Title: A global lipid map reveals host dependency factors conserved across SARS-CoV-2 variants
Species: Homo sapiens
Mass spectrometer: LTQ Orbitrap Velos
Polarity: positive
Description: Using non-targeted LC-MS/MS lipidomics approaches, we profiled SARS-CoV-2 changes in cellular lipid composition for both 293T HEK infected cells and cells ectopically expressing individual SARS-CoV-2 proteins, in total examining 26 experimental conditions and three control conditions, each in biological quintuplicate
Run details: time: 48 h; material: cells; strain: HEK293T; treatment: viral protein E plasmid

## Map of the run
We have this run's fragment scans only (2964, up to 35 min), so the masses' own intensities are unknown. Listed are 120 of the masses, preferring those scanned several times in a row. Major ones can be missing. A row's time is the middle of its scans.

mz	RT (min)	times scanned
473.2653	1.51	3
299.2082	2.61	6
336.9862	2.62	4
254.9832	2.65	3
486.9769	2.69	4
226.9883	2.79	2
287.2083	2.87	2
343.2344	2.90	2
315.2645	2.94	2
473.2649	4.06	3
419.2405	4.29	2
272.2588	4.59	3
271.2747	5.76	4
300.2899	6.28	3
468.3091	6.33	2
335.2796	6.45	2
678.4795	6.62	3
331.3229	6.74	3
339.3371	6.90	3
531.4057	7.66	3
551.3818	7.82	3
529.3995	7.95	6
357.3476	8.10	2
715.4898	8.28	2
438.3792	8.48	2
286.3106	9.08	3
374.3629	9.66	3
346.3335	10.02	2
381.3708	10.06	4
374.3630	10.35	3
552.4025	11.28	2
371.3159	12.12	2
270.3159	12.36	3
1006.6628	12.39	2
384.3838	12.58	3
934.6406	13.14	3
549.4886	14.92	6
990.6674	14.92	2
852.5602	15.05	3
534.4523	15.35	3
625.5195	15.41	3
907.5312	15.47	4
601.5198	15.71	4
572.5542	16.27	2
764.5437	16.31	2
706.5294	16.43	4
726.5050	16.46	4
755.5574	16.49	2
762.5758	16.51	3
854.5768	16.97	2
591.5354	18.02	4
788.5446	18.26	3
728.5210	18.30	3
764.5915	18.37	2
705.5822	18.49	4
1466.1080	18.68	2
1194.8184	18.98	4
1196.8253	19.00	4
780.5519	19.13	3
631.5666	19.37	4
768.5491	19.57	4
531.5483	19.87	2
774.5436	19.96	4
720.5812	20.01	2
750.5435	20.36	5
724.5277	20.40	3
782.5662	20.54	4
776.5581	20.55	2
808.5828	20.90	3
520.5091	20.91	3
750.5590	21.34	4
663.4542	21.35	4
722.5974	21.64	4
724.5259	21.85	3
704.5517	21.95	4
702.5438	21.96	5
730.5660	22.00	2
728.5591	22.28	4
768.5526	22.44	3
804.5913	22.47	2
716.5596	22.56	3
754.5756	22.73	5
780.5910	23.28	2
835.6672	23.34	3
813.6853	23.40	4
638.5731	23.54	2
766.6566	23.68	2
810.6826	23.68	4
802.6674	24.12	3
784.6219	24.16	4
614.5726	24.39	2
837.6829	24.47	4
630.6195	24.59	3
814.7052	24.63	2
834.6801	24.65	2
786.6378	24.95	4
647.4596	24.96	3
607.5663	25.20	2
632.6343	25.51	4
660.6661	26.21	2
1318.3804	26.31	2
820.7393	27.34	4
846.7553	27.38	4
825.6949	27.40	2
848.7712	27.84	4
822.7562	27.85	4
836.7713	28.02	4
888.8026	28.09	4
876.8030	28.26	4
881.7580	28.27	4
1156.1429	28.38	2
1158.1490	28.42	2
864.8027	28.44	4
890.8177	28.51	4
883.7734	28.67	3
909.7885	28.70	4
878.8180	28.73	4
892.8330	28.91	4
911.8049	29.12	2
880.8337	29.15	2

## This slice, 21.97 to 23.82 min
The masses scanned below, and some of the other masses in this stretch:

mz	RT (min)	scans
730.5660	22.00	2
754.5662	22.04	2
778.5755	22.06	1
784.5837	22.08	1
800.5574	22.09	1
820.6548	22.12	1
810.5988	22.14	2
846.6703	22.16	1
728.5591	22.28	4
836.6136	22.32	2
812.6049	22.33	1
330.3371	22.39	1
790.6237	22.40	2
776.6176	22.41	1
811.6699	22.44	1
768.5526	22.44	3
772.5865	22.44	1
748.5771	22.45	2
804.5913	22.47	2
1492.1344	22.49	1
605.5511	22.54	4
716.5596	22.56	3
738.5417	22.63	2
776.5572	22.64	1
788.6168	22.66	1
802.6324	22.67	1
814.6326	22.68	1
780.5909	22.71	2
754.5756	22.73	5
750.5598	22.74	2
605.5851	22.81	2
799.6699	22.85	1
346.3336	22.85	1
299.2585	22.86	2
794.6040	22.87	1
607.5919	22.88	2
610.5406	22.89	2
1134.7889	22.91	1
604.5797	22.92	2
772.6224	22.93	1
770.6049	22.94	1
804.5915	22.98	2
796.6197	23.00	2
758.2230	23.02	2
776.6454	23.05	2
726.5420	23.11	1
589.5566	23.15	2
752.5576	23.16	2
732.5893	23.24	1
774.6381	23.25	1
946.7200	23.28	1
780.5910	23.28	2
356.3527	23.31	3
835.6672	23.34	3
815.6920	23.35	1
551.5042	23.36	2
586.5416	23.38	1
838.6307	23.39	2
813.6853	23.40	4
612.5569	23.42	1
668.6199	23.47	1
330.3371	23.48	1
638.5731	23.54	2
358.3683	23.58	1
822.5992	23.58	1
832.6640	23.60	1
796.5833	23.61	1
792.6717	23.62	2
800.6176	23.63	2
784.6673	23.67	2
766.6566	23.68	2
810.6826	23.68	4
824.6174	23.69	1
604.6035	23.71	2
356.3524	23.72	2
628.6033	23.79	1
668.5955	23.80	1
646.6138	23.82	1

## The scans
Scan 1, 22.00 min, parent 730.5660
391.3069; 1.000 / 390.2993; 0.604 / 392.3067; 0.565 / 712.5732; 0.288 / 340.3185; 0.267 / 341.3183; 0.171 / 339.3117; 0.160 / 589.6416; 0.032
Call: Ion formula probably C41H79NO7P+. The selected precursor is its M+2 isotope peak.

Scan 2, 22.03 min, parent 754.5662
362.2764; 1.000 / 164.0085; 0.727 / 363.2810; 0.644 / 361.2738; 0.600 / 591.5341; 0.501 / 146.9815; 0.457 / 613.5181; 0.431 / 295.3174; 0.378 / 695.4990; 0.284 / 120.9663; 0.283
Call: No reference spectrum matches. No confident formula.

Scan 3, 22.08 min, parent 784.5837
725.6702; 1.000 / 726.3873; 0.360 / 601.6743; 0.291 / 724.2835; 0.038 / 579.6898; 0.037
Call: Ion formula probably C42H84NNaO8P+. A better scan would help confirm this. Much of the strong signal is not assigned to this ion.

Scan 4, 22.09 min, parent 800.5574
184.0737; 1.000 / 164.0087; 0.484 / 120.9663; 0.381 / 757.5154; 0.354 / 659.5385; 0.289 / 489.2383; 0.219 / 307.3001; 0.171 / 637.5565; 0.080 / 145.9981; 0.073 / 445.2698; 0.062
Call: Ion formula probably C45H80NNaO7P+. Likely class: Glycerophospholipids.

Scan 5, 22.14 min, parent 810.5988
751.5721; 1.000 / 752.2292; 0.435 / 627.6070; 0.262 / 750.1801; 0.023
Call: The ion is C44H86NNaO8P+. A better scan would help confirm this. Much of the strong signal is not assigned to this ion.

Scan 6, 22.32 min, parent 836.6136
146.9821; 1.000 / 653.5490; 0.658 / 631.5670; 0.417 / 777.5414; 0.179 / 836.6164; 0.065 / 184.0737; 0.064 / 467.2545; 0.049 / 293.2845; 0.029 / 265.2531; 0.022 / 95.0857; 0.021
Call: C46H88NNaO8P+; most likely C46H88NO8P as [M+Na]+. No structure assigned. Likely class: Glycerophospholipids. A better scan would help confirm this.

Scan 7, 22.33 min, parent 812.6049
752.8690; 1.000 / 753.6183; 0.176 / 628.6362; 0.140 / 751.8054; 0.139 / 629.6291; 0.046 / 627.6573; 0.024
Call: Ion formula probably C44H86NNaO8P+. The selected precursor is its M+2 isotope peak.

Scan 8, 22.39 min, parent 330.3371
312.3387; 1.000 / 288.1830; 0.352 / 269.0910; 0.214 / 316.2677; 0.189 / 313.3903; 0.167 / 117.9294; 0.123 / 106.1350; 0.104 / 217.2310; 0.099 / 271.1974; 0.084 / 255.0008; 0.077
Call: The ion is C20H44NO2+. Much of the strong signal is not assigned to this ion.

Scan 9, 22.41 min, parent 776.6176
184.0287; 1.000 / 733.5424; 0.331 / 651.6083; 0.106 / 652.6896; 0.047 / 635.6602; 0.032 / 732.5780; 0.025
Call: A weak lead: PC 35:0, C43H86NO8P, [M+H]+. A better scan would help confirm this.

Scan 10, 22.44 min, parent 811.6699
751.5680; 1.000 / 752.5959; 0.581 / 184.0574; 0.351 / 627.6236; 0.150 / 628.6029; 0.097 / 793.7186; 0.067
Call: Ion formula probably C47H92N2O6P+. A better scan would help confirm this. Much of the strong signal is not assigned to this ion.

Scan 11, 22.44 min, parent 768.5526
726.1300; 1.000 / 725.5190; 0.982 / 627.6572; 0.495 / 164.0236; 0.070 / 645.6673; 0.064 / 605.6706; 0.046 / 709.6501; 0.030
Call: The ion is C41H80NNaO8P+. A better scan would help confirm this. Much of the strong signal is not assigned to this ion.

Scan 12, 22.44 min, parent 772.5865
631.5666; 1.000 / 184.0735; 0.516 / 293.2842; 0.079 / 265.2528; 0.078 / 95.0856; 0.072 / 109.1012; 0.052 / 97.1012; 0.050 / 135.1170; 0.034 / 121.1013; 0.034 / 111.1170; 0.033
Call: Assigned ions: 631.5666 C41H75O4+, 293.2842 C20H37O+, 184.0735 C5H15NO4P+. The ion is C43H83NO8P+.

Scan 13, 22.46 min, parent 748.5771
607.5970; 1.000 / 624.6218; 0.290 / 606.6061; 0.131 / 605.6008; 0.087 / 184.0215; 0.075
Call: Ion formula probably C41H81NO8P+. The selected precursor is its M+2 isotope peak.

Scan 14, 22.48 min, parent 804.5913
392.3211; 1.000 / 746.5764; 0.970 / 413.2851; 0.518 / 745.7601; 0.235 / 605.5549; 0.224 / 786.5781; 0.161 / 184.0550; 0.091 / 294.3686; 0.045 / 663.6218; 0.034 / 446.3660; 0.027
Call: The ion is C47H83NO7P+. Likely class: Glycerophospholipids. A better scan would help confirm this.

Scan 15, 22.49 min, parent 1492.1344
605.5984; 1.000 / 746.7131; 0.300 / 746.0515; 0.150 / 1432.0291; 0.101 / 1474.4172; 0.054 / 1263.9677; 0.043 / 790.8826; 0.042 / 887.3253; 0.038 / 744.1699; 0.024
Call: Ion formula probably C82H161N2O16P2+. This ion alone may not settle the call. Much of the strong signal is not assigned to this ion.

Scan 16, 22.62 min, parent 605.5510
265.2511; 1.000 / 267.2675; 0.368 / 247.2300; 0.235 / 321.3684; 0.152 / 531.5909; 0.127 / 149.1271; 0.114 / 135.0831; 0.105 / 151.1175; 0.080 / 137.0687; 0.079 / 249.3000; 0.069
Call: Ion formula probably C39H73O4+.

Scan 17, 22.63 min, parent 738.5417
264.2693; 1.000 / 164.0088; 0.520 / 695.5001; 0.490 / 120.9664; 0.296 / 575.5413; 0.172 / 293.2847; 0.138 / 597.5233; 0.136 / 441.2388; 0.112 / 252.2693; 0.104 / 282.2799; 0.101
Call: Fragments: 695.5001 C38H73NaO7P+, 597.5233 C38H70NaO3+, 575.5413 C38H71O3+, 293.2847 C20H37O+, 264.2693 C18H34N+, 164.0088 C2H8NNaO4P+. C40H78NNaO7P+; most likely C40H78NO7P as [M+Na]+. No structure assigned. Likely class: Glycerophospholipids.

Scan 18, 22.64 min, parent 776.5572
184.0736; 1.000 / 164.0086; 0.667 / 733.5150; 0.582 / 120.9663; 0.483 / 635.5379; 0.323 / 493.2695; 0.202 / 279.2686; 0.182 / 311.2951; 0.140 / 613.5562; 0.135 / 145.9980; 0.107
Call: Ion formula probably C43H80NNaO7P+.

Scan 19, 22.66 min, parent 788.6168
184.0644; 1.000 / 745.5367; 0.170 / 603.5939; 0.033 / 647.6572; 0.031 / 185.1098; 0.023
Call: Ion formula probably C44H87NO8P+. A better scan would help confirm this.

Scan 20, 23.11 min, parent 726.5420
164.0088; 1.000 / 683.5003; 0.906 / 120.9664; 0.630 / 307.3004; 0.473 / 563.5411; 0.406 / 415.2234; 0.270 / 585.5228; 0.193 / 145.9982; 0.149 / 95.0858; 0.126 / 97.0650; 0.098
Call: Fragment formulas: 683.5003 C37H73NaO7P+, 585.5228 C37H70NaO3+, 563.5411 C37H71O3+, 415.2234 C19H37NaO6P+, 307.3004 C21H39O+, 164.0088 C2H8NNaO4P+. C39H78NNaO7P+; most likely C39H78NO7P as [M+Na]+. No structure assigned. Likely class: Glycerophospholipids.

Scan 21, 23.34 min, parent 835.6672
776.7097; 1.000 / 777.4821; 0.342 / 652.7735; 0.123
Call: Ion formula probably C47H93N2NaO6P+. A better scan would help confirm this. Much of the strong signal is not assigned to this ion.

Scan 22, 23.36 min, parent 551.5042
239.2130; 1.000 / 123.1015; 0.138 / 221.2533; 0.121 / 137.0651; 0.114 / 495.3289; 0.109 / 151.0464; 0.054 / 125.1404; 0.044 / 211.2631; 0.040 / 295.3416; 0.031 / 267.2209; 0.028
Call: The ion is C35H67O4+. A better scan would help confirm this.

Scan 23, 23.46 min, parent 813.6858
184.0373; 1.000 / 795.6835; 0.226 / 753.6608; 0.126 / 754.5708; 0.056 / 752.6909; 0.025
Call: Ion formula probably C47H94N2O6P+. A better scan would help confirm this.

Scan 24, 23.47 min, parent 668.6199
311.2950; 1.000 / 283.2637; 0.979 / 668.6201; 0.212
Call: The ion is C41H82NO5+.

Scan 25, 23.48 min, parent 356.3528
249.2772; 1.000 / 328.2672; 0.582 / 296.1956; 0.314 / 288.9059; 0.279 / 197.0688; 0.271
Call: The ion is C22H46NO2+. Much of the strong signal is not assigned to this ion.

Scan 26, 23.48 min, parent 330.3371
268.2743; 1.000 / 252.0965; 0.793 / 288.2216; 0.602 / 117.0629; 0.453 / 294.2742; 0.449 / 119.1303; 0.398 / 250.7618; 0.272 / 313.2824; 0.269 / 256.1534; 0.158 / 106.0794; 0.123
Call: Ion formula probably C20H44NO2+. Much of the strong signal is not assigned to this ion.

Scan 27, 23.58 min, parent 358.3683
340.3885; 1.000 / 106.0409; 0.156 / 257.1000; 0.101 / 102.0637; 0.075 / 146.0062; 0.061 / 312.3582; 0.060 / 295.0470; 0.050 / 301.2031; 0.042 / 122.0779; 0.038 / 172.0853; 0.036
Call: Ion formula probably C22H48NO2+. Much of the strong signal is not assigned to this ion.

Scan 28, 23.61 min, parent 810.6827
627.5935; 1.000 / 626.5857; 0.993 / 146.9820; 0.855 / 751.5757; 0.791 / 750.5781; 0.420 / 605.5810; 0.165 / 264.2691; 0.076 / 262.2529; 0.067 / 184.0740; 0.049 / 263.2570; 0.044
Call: Ion formula probably C48H92NO8+.

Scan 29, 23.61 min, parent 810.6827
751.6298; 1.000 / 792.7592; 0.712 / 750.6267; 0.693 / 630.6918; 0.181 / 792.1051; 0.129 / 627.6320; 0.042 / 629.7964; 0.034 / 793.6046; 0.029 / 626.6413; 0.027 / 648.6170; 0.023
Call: Ion formula probably C48H92NO8+. A better scan would help confirm this.

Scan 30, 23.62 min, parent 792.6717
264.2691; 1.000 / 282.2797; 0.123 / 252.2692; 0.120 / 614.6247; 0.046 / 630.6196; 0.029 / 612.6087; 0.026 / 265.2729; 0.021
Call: Likely the lipid HexCer 42:2;O2 (C48H91NO8, [M+H-H2O]+).

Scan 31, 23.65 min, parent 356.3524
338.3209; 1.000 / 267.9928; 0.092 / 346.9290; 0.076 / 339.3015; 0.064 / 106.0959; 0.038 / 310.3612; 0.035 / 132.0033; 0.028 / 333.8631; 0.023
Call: Ion formula probably C22H46NO2+.

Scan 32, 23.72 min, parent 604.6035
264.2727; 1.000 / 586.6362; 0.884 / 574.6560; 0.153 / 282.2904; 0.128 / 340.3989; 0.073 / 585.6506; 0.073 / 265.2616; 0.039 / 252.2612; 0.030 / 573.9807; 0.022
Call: Ion formula probably C40H78NO2+. Much of the strong signal is not assigned to this ion.

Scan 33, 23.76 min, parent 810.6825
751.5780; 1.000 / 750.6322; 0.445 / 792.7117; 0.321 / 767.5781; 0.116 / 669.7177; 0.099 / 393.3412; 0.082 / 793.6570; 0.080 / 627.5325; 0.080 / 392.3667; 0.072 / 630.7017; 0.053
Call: The ion is C48H92NO8+. A better scan would help confirm this.

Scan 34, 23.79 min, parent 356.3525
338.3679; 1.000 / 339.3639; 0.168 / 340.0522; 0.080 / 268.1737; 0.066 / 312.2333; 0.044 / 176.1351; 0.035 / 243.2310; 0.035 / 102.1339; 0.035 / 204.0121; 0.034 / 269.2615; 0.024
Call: The ion is C22H46NO2+. Much of the strong signal is not assigned to this ion.

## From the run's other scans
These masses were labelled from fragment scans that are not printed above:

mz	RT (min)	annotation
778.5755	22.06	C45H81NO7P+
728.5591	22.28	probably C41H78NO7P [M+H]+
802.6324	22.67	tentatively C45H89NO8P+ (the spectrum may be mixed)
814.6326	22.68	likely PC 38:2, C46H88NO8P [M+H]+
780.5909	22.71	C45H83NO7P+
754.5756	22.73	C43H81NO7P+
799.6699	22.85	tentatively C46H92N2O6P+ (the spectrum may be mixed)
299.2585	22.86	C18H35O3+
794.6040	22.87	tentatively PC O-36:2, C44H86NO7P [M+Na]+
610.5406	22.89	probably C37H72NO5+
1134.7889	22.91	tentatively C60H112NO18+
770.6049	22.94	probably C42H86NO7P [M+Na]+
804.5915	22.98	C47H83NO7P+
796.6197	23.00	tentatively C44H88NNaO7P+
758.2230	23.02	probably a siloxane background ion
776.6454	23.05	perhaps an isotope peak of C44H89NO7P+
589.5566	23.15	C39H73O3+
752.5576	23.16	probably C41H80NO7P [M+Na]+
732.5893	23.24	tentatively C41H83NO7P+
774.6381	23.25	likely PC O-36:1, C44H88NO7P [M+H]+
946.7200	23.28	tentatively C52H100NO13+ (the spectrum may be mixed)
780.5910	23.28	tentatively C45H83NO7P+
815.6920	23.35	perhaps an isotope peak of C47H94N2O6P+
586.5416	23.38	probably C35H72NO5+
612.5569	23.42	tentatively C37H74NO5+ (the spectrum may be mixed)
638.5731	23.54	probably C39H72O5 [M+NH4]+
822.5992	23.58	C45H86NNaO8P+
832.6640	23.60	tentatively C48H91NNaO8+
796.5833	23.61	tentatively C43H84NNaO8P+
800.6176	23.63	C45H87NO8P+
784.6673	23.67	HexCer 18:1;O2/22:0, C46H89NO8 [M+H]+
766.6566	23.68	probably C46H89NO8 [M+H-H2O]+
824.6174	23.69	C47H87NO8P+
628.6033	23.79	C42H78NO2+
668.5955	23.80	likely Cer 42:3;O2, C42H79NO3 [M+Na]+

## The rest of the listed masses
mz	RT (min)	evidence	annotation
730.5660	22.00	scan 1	perhaps an isotope peak of C41H79NO7P+
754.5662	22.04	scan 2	unlabelled
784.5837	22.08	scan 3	tentatively C42H84NNaO8P+ (the spectrum may be mixed)
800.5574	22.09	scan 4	tentatively C45H80NNaO7P+
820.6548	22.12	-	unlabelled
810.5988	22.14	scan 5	probably C44H86NNaO8P+ (the spectrum may be mixed)
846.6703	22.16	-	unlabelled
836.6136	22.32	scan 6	probably C46H88NO8P [M+Na]+
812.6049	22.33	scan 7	perhaps an isotope peak of C44H86NNaO8P+
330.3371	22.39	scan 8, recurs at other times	probably C20H44NO2+ (the spectrum may be mixed) (perhaps background, or a peak's tail)
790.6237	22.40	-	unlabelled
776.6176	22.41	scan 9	tentatively PC 35:0, C43H86NO8P [M+H]+
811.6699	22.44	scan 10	tentatively C47H92N2O6P+ (the spectrum may be mixed)
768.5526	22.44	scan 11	probably C41H80NNaO8P+ (the spectrum may be mixed)
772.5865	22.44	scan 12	C43H83NO8P+
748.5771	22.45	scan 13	perhaps an isotope peak of C41H81NO8P+
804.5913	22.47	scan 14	probably C47H83NO7P+
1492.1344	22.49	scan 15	tentatively C82H161N2O16P2+ (the spectrum may be mixed)
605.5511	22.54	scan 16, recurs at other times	tentatively C39H73O4+ (perhaps background, or a peak's tail)
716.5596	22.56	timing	probably [M+H]+ of the molecule that gives 738.5417 (C40H78NO7P)
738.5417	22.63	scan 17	probably C40H78NO7P [M+Na]+
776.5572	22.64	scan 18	tentatively C43H80NNaO7P+
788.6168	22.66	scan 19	tentatively C44H87NO8P+
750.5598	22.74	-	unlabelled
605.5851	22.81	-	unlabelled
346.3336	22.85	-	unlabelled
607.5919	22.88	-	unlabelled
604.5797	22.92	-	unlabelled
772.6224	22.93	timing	probably [M+H]+ of the molecule that gives 794.6040 (tentatively PC O-36:2)
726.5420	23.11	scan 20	probably C39H78NO7P [M+Na]+
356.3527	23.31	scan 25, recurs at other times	probably C22H46NO2+ (the spectrum may be mixed) (perhaps background, or a peak's tail)
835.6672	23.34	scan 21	tentatively C47H93N2NaO6P+ (the spectrum may be mixed)
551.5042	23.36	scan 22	probably C35H67O4+
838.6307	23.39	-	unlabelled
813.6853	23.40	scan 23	tentatively C47H94N2O6P+
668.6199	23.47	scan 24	C41H82NO5+
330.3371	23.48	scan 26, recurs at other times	tentatively C20H44NO2+ (the spectrum may be mixed) (perhaps background, or a peak's tail)
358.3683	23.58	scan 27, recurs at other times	tentatively C22H48NO2+ (the spectrum may be mixed) (perhaps background, or a peak's tail)
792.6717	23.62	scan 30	likely HexCer 42:2;O2, C48H91NO8 [M+H-H2O]+
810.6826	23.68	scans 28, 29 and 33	tentatively C48H92NO8+
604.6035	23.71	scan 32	tentatively C40H78NO2+ (the spectrum may be mixed)
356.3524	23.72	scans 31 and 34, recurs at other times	tentatively C22H46NO2+ (perhaps background, or a peak's tail)
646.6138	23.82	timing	probably [M+H]+ of the molecule that gives 668.5955 (likely Cer 42:3;O2)

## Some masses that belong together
- At 22.63 min, 2 masses probably come from one molecule, C40H78NO7P: 738.5417 [M+Na]+ and 716.5596 [M+H]+.
- At 22.87 min, 2 masses probably come from one molecule, tentatively PC O-36:2 (C44H86NO7P): 794.6040 [M+Na]+ and 772.6224 [M+H]+.
- At 23.80 min, 2 masses probably come from one molecule, likely Cer 42:3;O2 (C42H79NO3): 668.5955 [M+Na]+ and 646.6138 [M+H]+.